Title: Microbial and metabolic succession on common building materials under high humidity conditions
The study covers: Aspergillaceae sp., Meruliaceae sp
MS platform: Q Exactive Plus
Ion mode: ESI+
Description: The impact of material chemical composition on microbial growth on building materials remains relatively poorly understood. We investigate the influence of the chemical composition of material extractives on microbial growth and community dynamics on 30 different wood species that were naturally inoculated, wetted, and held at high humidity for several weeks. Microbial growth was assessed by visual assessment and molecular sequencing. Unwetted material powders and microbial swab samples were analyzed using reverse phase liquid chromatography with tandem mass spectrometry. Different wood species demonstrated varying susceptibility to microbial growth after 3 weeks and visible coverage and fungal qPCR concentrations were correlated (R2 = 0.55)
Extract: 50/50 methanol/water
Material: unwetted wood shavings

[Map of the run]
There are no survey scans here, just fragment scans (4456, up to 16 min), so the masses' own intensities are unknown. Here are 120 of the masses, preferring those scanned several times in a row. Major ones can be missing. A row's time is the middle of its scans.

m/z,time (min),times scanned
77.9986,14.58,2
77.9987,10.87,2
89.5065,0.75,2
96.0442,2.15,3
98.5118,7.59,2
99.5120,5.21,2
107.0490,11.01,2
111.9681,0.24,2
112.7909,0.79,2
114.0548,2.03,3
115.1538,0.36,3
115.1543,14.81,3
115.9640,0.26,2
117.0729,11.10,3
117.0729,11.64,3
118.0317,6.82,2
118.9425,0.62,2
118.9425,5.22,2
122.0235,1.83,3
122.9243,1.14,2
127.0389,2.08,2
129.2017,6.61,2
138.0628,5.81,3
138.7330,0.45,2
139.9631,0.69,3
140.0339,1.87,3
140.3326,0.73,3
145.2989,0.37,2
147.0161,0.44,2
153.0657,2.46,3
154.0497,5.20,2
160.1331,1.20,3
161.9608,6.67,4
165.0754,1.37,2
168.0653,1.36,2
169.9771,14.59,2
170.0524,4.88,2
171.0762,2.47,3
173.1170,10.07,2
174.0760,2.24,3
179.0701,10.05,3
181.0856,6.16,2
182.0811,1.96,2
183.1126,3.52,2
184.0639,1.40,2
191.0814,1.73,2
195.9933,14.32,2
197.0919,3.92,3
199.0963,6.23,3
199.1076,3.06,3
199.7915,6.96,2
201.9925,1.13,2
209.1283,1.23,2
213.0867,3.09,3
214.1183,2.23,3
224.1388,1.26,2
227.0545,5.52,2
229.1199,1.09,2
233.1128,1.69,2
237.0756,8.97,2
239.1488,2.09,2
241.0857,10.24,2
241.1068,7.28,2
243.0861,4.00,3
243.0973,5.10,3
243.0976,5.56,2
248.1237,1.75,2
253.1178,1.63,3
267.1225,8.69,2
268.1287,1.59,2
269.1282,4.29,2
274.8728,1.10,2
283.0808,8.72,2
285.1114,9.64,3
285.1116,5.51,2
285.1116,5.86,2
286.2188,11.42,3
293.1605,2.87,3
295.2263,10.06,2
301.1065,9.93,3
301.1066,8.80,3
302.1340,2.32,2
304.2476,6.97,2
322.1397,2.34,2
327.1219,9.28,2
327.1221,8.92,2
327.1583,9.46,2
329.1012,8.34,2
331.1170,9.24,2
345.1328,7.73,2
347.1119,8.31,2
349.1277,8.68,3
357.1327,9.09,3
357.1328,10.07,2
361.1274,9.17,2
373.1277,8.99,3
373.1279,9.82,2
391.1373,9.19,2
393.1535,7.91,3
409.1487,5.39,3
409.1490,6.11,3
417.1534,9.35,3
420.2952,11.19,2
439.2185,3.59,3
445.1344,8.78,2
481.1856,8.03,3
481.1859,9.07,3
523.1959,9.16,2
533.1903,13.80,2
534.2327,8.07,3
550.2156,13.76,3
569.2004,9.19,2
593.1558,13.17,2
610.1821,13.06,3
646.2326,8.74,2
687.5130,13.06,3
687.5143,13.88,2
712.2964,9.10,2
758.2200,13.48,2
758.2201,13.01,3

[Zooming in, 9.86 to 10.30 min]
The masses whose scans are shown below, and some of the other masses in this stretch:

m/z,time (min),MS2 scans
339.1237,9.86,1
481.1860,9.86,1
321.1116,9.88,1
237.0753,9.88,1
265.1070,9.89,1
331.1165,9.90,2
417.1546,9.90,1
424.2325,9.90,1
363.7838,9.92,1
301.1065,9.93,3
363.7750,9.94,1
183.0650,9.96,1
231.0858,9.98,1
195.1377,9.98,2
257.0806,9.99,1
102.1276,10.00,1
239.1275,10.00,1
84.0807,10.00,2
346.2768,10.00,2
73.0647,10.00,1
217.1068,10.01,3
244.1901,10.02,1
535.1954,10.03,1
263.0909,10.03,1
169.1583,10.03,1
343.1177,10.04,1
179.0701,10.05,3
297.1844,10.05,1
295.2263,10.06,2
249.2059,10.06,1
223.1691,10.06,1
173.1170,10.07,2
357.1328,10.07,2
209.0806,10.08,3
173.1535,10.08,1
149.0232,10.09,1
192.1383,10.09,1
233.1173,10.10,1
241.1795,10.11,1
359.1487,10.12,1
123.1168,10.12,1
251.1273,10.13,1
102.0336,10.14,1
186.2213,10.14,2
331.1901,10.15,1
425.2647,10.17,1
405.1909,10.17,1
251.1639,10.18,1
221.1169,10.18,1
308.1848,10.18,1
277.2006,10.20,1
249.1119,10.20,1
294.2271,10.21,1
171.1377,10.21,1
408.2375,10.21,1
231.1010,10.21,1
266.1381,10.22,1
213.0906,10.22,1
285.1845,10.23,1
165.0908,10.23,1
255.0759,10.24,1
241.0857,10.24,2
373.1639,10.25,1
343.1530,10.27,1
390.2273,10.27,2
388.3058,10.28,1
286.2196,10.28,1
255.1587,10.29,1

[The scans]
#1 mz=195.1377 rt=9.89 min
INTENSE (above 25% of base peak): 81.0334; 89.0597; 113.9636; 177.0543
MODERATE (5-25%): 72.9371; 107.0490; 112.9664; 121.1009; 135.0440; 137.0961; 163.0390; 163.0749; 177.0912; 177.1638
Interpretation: Ion C12H19O2+, likely [M+H]+ of C12H18O2; structure open. Some main peaks are unassigned, so the spectrum may be mixed.

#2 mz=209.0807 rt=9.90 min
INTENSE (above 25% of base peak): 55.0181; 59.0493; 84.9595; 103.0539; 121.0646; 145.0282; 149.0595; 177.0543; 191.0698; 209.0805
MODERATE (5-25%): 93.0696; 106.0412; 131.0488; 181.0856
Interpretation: Level 3: C11H12O4 | [M+H]+ | Sinapaldehyde or isomer | c1(OC)cc(C=CC=O)cc(OC)c1O.
Fragment ions:
  209.0805 = C11H13O4+ (precursor)
  191.0698 = C11H11O3+ loss of H2O
  177.0543 = C10H9O3+ loss of CH4O
  149.0595 = C9H9O2+ loss of C2H4O2
  145.0282 = C9H5O2+
  131.0488 = C9H7O+ loss of C2H6O3
  121.0646 = C8H9O+ loss of C3H4O3
  103.0539 = C8H7+
  93.0696 = C7H9+
  55.0181 = C3H3O+

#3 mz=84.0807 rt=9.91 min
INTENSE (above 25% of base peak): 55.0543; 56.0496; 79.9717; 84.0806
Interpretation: Ion C5H10N+, likely [M+H]+ of C5H9N; structure open. Confidence 0.91.
Fragment ions:
  84.0806 = C5H10N+ (precursor)
  56.0496 = C3H6N+ loss of C2H4
  55.0543 = C4H7+ loss of CH3N
Chance of each structure for C5H9N [M+H]+:
  2-methyl-1-azabicyclo[1.1.1]pentane, CC1C2CN1C2 26%
  1,2,3,6-Tetrahydropyridine, C1=CCNCC1 11%
  2-Methylbutyronitrile, CCC(C)C#N 9%
  something else 54%

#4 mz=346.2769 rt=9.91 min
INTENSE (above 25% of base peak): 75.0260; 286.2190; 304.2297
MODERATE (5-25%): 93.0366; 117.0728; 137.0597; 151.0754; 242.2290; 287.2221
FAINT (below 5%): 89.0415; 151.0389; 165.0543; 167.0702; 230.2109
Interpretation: Neutral losses: C3H6 to 304.2297. Formula candidates: C19H40NO2S+, score 0.13. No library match.

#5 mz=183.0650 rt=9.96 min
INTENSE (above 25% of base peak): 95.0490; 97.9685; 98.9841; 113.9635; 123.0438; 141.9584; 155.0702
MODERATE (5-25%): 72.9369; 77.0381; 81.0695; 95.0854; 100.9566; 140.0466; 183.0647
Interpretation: Ion C9H11O4+, likely [M+H]+ of C9H10O4; structure open. Confidence 0.99.
Fragment ions:
  183.0647 = C9H11O4+ (precursor)
  155.0702 = C8H11O3+ loss of CO
  140.0466 = C7H8O3+•
  123.0438 = C7H7O2+ loss of C2H4O2
  95.0854 = C7H11+ loss of C2O4
  95.0490 = C6H7O+ loss of C3H4O3
  81.0695 = C6H9+
  77.0381 = C6H5+
Chance of each structure for C9H10O4 [M+H]+:
  Syringaldehyde, COc1cc(C=O)cc(OC)c1O 38%
  something else 62%

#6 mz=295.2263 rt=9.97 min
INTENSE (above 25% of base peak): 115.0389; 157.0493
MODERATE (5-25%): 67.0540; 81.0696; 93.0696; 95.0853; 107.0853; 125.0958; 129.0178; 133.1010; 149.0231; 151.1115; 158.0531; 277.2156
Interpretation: The ion is C18H31O3+. Some main peaks are unassigned, so the spectrum may be mixed.

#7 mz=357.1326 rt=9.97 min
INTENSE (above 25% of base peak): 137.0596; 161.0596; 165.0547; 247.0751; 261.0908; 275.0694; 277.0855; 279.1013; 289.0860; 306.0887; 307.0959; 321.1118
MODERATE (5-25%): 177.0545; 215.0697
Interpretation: Ion C20H21O6+, likely [M+H]+ of C20H20O6; structure open. Confidence 0.78.
Fragment ions:
  321.1118 = C20H17O4+ loss of 2 H2O
  307.0959 = C19H15O4+
  306.0887 = C19H14O4+•
  289.0860 = C19H13O3+
  279.1013 = C18H15O3+ loss of C2H6O3
  277.0855 = C18H13O3+
  275.0694 = C18H11O3+
  261.0908 = C18H13O2+
  247.0751 = C17H11O2+
  215.0697 = C13H11O3+
  177.0545 = C10H9O3+
  165.0547 = C9H9O3+
  161.0596 = C10H9O2+
  137.0596 = C8H9O2+
Chance of each structure for C20H20O6 [M+H]+:
  Balanophonin, COc1cc(C2Oc3c(OC)cc(C=CC=O)cc3C2CO)ccc1O 35%
  Melianoninol, COc1ccc2c(c1)C(CO)C(c1cc(O)c(C=CC=O)cc1OC)O2 6%
  something else 59%

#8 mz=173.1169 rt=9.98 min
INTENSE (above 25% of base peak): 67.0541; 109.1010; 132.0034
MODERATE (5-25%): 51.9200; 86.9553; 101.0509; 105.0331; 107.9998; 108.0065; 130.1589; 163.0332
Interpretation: Ion C9H17O3+, likely [M+H]+ of C9H16O3; structure open.

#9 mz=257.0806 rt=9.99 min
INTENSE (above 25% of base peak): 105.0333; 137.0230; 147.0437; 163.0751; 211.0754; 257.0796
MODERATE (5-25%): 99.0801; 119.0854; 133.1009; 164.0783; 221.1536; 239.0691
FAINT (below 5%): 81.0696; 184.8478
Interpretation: [M+H]+ of C15H12O4; a weak lead is isoliquiritigenin, O=C(C=Cc1ccc(O)cc1)c1ccc(O)cc1O or something close to it. Confidence 0.63.
Fragment ions:
  257.0796 = C15H13O4+ (precursor)
  239.0691 = C15H11O3+ loss of H2O
  211.0754 = C14H11O2+ loss of CH2O2
  147.0437 = C9H7O2+
  137.0230 = C7H5O3+
  105.0333 = C7H5O+
Chance of each structure for C15H12O4 [M+H]+:
  isoliquiritigenin, O=C(C=Cc1ccc(O)cc1)c1ccc(O)cc1O 33%
  O=C1C(=C2C=CC(O)=CC2)COc2cc(O)ccc21 9%
  Liquiritigenin, O=C1CC(c2ccc(O)cc2)Oc2cc(O)ccc21 8%
  something else 50%

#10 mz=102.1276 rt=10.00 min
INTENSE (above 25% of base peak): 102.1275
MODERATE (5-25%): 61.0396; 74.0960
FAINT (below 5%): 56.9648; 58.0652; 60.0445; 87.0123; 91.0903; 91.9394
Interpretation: [M+H]+ of C6H15N; best candidate, uncertain: Triethylamine, CCN(CC)CC.

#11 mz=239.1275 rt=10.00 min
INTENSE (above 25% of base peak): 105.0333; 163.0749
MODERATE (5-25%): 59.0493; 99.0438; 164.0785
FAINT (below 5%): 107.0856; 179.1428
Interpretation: Ion C13H19O4+, likely [M+H]+ of C13H18O4; structure open. Confidence 0.94.
Fragment ions:
  163.0749 = C10H11O2+ loss of C3H8O2
  107.0856 = C8H11+
  105.0333 = C7H5O+
  99.0438 = C5H7O2+
  59.0493 = C3H7O+

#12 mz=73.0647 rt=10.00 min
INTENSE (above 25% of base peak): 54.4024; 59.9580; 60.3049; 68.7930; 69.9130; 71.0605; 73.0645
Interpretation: Tentative composition C4H9O+. Possibly formed in the source.

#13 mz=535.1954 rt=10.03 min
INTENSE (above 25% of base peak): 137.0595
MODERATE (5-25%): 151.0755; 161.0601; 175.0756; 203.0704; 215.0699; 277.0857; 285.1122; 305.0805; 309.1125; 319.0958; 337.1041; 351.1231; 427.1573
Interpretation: [M+H]+ of C30H30O9; a weak lead is COc1cc(C2Oc3c(OC)cc(C4Oc5c(OC)cc(C=CC=O)cc5C4CO)cc3C2CO)ccc1O or something close to it. Confidence 0.51.
Fragment ions:
  351.1231 = C21H19O5+
  319.0958 = C20H15O4+
  309.1125 = C19H17O4+
  305.0805 = C19H13O4+
  285.1122 = C17H17O4+
  277.0857 = C18H13O3+
  215.0699 = C13H11O3+
  203.0704 = C12H11O3+
  175.0756 = C11H11O2+
  161.0601 = C10H9O2+
  151.0755 = C9H11O2+
  137.0595 = C8H9O2+
Chance of each structure for C30H30O9 [M+H]+:
  COc1cc(C2Oc3c(OC)cc(C4Oc5c(OC)cc(C=CC=O)cc5C4CO)cc3C2CO)ccc1O 43%
  something else 57%

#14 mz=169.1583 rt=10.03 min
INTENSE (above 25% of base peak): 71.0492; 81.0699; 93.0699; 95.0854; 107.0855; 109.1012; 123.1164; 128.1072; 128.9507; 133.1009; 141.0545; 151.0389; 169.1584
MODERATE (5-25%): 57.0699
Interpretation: Ion C11H21O+, likely [M+H]+ of C11H20O; structure open.

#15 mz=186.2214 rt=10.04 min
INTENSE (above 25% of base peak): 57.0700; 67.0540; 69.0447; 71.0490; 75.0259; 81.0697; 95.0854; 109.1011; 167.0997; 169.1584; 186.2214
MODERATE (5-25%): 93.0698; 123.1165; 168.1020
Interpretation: Tentative composition C12H28N+. Some main peaks are unassigned, so the spectrum may be mixed.

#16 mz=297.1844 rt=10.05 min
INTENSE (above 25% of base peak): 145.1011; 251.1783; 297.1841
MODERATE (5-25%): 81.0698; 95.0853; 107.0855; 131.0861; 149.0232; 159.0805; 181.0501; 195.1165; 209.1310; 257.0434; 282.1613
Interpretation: The ion is C20H25O2+. Confidence 1.00. Class: Prenol lipids.
Fragment ions:
  297.1841 = C20H25O2+ (precursor)
  282.1613 = C19H22O2+•
  251.1783 = C19H23+ loss of CH2O2
  209.1310 = C16H17+ loss of C4H8O2
  195.1165 = C15H15+
  159.0805 = C11H11O+
  145.1011 = C11H13+
  131.0861 = C10H11+
  107.0855 = C8H11+
  95.0853 = C7H11+
  81.0698 = C6H9+

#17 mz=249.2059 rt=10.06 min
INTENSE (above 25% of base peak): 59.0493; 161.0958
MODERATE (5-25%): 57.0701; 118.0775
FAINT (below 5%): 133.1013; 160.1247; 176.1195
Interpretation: Tentative composition C13H29O4+. The call may need more than this one scan. Some main peaks are unassigned, so the spectrum may be mixed.

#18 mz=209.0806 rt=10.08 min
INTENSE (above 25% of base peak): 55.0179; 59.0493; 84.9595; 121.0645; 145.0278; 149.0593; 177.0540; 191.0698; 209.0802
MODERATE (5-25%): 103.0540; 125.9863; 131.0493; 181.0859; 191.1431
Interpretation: The ion is C11H13O4+. Confidence 1.00.
Fragment ions:
  209.0802 = C11H13O4+ (precursor)
  191.0698 = C11H11O3+ loss of H2O
  181.0859 = C10H13O3+ loss of CO
  177.0540 = C10H9O3+ loss of CH4O
  149.0593 = C9H9O2+ loss of C2H4O2
  145.0278 = C9H5O2+
  131.0493 = C9H7O+ loss of C2H6O3
  121.0645 = C8H9O+ loss of C3H4O3
  103.0540 = C8H7+
  59.0493 = C3H7O+
  55.0179 = C3H3O+
Chance of each structure for C11H12O4 [M+H]+:
  Sinapaldehyde, COc1cc(C=CC=O)cc(OC)c1O 19%
  Methyl ferulate, COC(=O)C=Cc1ccc(O)c(OC)c1 6%
  something else 75%

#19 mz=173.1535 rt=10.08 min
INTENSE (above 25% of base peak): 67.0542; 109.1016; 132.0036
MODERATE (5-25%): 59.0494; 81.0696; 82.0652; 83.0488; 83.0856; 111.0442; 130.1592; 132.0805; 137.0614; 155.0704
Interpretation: Ion C10H21O2+, likely [M+H]+ of C10H20O2; structure open.

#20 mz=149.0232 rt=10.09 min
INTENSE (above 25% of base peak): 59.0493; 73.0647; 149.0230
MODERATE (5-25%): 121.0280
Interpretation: The ion is C8H5O3+. Possibly formed in the source. Some main peaks are unassigned, so the spectrum may be mixed.

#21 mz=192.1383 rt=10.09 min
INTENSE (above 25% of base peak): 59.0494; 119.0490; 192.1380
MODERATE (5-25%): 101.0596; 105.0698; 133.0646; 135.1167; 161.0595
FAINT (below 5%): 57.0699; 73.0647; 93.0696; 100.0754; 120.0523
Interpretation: The ion is C12H18NO+. Confidence 1.00.
Fragment ions:
  192.1380 = C12H18NO+ (precursor)
  135.1167 = C10H15+ loss of C2H3NO
  133.0646 = C9H9O+ loss of C3H9N
  119.0490 = C8H7O+ loss of C4H11N
  105.0698 = C8H9+ loss of C4H9NO
  73.0647 = C4H9O+
  59.0494 = C3H7O+
  57.0699 = C4H9+

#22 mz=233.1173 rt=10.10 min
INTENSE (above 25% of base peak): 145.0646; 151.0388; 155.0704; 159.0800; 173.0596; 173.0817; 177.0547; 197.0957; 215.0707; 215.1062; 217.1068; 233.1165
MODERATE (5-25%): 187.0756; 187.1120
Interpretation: The ion is C14H17O3+. Confidence 1.00.
Fragment ions:
  233.1165 = C14H17O3+ (precursor)
  215.1062 = C14H15O2+ loss of H2O
  197.0957 = C14H13O+ loss of 2 H2O
  187.1120 = C13H15O+ loss of CH2O2
  187.0756 = C12H11O2+ loss of C2H6O
  177.0547 = C10H9O3+ loss of C4H8
  173.0596 = C11H9O2+ loss of C3H8O
  159.0800 = C11H11O+ loss of C3H6O2
  155.0704 = C8H11O3+ loss of C6H6
  151.0388 = C8H7O3+ loss of C6H10
  145.0646 = C10H9O+ loss of C4H8O2

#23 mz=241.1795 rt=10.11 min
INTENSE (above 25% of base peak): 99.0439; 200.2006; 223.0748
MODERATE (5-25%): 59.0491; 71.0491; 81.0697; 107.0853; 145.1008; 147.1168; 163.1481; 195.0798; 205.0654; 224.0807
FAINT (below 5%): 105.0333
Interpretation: Ion C14H25O3+, likely [M+H]+ of C14H24O3; structure open. Confidence 0.94.
Fragment ions:
  163.1481 = C12H19+ loss of C2H6O3
  147.1168 = C11H15+
  145.1008 = C11H13+
  107.0853 = C8H11+
  105.0333 = C7H5O+
  99.0439 = C5H7O2+
  81.0697 = C6H9+
  71.0491 = C4H7O+
  59.0491 = C3H7O+

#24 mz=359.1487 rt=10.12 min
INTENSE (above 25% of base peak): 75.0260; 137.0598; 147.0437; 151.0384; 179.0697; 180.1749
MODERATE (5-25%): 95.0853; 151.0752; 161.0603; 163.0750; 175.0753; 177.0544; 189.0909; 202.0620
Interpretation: Ion C20H23O6+, likely [M+H]+ of C20H22O6; structure open. Confidence 0.83.
Fragment ions:
  202.0620 = C12H10O3+•
  189.0909 = C12H13O2+
  179.0697 = C10H11O3+
  177.0544 = C10H9O3+
  175.0753 = C11H11O2+
  163.0750 = C10H11O2+
  161.0603 = C10H9O2+
  151.0752 = C9H11O2+
  151.0384 = C8H7O3+
  147.0437 = C9H7O2+
  137.0598 = C8H9O2+
  95.0853 = C7H11+

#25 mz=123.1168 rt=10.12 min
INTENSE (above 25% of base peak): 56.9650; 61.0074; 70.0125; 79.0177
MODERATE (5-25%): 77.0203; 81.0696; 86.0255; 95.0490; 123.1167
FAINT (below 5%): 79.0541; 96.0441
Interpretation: The ion is C9H15+. A better scan would help confirm this. Some main peaks are unassigned, so the spectrum may be mixed.

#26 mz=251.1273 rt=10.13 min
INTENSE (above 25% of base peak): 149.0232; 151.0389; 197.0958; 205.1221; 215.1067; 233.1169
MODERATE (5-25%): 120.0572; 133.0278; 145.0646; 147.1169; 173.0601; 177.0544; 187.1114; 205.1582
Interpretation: The ion is C14H19O4+. Confidence 1.00.
Fragment ions:
  233.1169 = C14H17O3+ loss of H2O
  215.1067 = C14H15O2+ loss of 2 H2O
  205.1221 = C13H17O2+ loss of CH2O2
  197.0958 = C14H13O+ loss of 3 H2O
  187.1114 = C13H15O+ loss of CH2O2 + H2O
  177.0544 = C10H9O3+ loss of C4H10O
  173.0601 = C11H9O2+
  151.0389 = C8H7O3+
  149.0232 = C8H5O3+
  147.1169 = C11H15+
  145.0646 = C10H9O+
  133.0278 = C8H5O2+
  120.0572 = C8H8O+•

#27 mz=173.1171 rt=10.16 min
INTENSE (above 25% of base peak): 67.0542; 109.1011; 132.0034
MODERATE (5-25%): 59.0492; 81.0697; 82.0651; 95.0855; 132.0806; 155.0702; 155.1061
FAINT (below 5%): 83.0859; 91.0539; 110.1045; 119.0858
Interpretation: Ion C9H17O3+, likely [M+H]+ of C9H16O3; structure open. Confidence 0.98.
Fragment ions:
  155.1061 = C9H15O2+ loss of H2O
  119.0858 = C9H11+ loss of 3 H2O
  109.1011 = C8H13+ loss of CH2O2 + H2O
  95.0855 = C7H11+ loss of C2H6O3
  91.0539 = C7H7+
  83.0859 = C6H11+ loss of C3H6O3
  81.0697 = C6H9+ loss of C3H8O3
  67.0542 = C5H7+
  59.0492 = C3H7O+

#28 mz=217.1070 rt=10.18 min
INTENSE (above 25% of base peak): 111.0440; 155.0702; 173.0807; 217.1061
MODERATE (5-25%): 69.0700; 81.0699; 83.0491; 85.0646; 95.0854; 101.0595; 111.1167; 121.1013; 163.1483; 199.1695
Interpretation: The ion is C10H17O5+. Confidence 0.93.
Fragment ions:
  217.1061 = C10H17O5+ (precursor)
  173.0807 = C8H13O4+ loss of C2H4O
  155.0702 = C8H11O3+ loss of C2H6O2
  121.1013 = C9H13+ loss of CH4O5
  111.1167 = C8H15+
  111.0440 = C6H7O2+
  101.0595 = C5H9O2+
  95.0854 = C7H11+
  85.0646 = C5H9O+
  83.0491 = C5H7O+
  81.0699 = C6H9+
  69.0700 = C5H9+

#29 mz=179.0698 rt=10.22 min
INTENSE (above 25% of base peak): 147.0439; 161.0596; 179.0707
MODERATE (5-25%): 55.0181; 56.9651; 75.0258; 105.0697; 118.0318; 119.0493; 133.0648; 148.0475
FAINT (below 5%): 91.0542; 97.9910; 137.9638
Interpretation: Tentative: Coniferyl aldehyde (C10H10O3, [M+H]+), COc1cc(C=CC=O)ccc1O, or a close isomer.
Fragment ions:
  179.0707 = C10H11O3+ (precursor)
  161.0596 = C10H9O2+ loss of H2O
  147.0439 = C9H7O2+ loss of CH4O
  133.0648 = C9H9O+ loss of CH2O2
  119.0493 = C8H7O+ loss of C2H4O2
  105.0697 = C8H9+ loss of C2H2O3
  91.0542 = C7H7+ loss of C3H4O3
  55.0181 = C3H3O+

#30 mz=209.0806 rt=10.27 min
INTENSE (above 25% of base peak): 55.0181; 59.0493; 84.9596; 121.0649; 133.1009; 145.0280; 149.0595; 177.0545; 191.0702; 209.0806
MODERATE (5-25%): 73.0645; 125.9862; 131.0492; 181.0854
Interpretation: The ion is C11H13O4+. Confidence 1.00.
Fragment ions:
  209.0806 = C11H13O4+ (precursor)
  191.0702 = C11H11O3+ loss of H2O
  181.0854 = C10H13O3+ loss of CO
  177.0545 = C10H9O3+ loss of CH4O
  149.0595 = C9H9O2+ loss of C2H4O2
  145.0280 = C9H5O2+
  131.0492 = C9H7O+ loss of C2H6O3
  121.0649 = C8H9O+ loss of C3H4O3
  73.0645 = C4H9O+
  59.0493 = C3H7O+
  55.0181 = C3H3O+
Chance of each structure for C11H12O4 [M+H]+:
  Sinapaldehyde, COc1cc(C=CC=O)cc(OC)c1O 19%
  Methyl ferulate, COC(=O)C=Cc1ccc(O)c(OC)c1 6%
  something else 75%

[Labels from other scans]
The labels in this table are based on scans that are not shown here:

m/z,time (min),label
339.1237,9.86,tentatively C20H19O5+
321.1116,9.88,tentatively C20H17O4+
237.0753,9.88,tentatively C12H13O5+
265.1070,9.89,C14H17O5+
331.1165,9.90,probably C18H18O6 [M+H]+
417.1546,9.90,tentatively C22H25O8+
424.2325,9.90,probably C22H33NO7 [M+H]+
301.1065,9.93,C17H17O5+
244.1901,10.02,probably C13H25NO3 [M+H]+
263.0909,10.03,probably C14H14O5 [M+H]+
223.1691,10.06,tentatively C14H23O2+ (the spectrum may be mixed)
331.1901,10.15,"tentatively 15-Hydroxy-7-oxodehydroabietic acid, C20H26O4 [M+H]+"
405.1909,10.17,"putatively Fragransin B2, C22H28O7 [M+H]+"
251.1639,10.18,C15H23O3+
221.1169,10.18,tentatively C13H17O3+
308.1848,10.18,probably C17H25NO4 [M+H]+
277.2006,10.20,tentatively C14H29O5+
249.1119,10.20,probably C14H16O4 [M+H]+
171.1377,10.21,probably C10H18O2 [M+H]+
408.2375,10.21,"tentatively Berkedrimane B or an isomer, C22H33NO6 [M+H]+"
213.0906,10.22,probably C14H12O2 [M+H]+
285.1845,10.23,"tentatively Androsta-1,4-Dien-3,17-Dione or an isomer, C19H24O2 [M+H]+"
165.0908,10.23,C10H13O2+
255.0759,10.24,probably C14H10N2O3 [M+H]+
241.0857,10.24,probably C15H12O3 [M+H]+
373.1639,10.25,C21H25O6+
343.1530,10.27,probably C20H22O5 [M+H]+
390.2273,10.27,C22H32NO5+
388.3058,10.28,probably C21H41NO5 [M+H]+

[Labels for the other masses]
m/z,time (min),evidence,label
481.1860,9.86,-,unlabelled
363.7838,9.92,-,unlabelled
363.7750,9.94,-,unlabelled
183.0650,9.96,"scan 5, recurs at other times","probably C9H10O4 [M+H]+ (perhaps background, or a peak's tail)"
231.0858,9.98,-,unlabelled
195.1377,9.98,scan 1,probably C12H18O2 [M+H]+ (the spectrum may be mixed)
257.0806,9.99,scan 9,"tentatively isoliquiritigenin or an isomer, C15H12O4 [M+H]+"
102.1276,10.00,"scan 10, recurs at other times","tentatively Triethylamine, C6H15N [M+H]+, usually a lab contaminant (perhaps background, or a peak's tail)"
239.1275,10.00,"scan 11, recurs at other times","probably C13H18O4 [M+H]+ (perhaps background, or a peak's tail)"
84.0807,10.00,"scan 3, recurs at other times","probably C5H9N [M+H]+ (perhaps background, or a peak's tail)"
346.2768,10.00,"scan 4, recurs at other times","unlabelled (perhaps background, or a peak's tail)"
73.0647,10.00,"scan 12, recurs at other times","tentatively C4H9O+ (perhaps background, or a peak's tail)"
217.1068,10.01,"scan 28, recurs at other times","C10H17O5+ (perhaps background, or a peak's tail)"
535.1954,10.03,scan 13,"tentatively COc1cc(C2Oc3c(OC)cc(C4Oc5c(OC)cc(C=CC=O)cc5C4CO)cc3C2CO)ccc1O or an isomer, C30H30O9 [M+H]+"
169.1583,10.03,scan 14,probably C11H20O [M+H]+
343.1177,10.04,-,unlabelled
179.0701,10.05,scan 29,"tentatively Coniferyl aldehyde or an isomer, C10H10O3 [M+H]+"
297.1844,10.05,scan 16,C20H25O2+
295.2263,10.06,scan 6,probably C18H31O3+ (the spectrum may be mixed)
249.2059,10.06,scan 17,tentatively C13H29O4+ (the spectrum may be mixed)
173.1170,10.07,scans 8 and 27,probably C9H16O3 [M+H]+
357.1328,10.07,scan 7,probably C20H20O6 [M+H]+
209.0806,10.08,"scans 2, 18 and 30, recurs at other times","tentatively Sinapaldehyde or an isomer, C11H12O4 [M+H]+ (perhaps background, or a peak's tail)"
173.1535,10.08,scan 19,probably C10H20O2 [M+H]+
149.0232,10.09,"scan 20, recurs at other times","probably C8H5O3+ (the spectrum may be mixed) (perhaps background, or a peak's tail)"
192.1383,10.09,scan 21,C12H18NO+
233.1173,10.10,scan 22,C14H17O3+
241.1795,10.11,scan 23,probably C14H24O3 [M+H]+
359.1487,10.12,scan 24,probably C20H22O6 [M+H]+
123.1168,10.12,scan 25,probably C9H15+ (the spectrum may be mixed)
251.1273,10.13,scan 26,C14H19O4+
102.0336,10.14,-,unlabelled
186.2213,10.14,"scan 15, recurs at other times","tentatively C12H28N+ (the spectrum may be mixed) (perhaps background, or a peak's tail)"
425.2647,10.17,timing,probably [M+NH4]+ of the molecule that gives 408.2375 (tentatively Berkedrimane B or an isomer)
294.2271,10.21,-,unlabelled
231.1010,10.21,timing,probably [M+H-H2O]+ of the molecule that gives 249.1119 (C14H16O4)
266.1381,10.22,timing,probably [M+NH4]+ of the molecule that gives 249.1119 (C14H16O4)
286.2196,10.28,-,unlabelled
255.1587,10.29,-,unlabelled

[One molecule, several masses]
- At 10.20 min, 3 masses probably come from one molecule, C14H16O4: 249.1119 [M+H]+, 266.1381 [M+NH4]+ and 231.1010 [M+H-H2O]+.
- At 10.21 min, 2 masses probably come from one molecule, tentatively Berkedrimane B or an isomer (C22H33NO6): 408.2375 [M+H]+ and 425.2647 [M+NH4]+.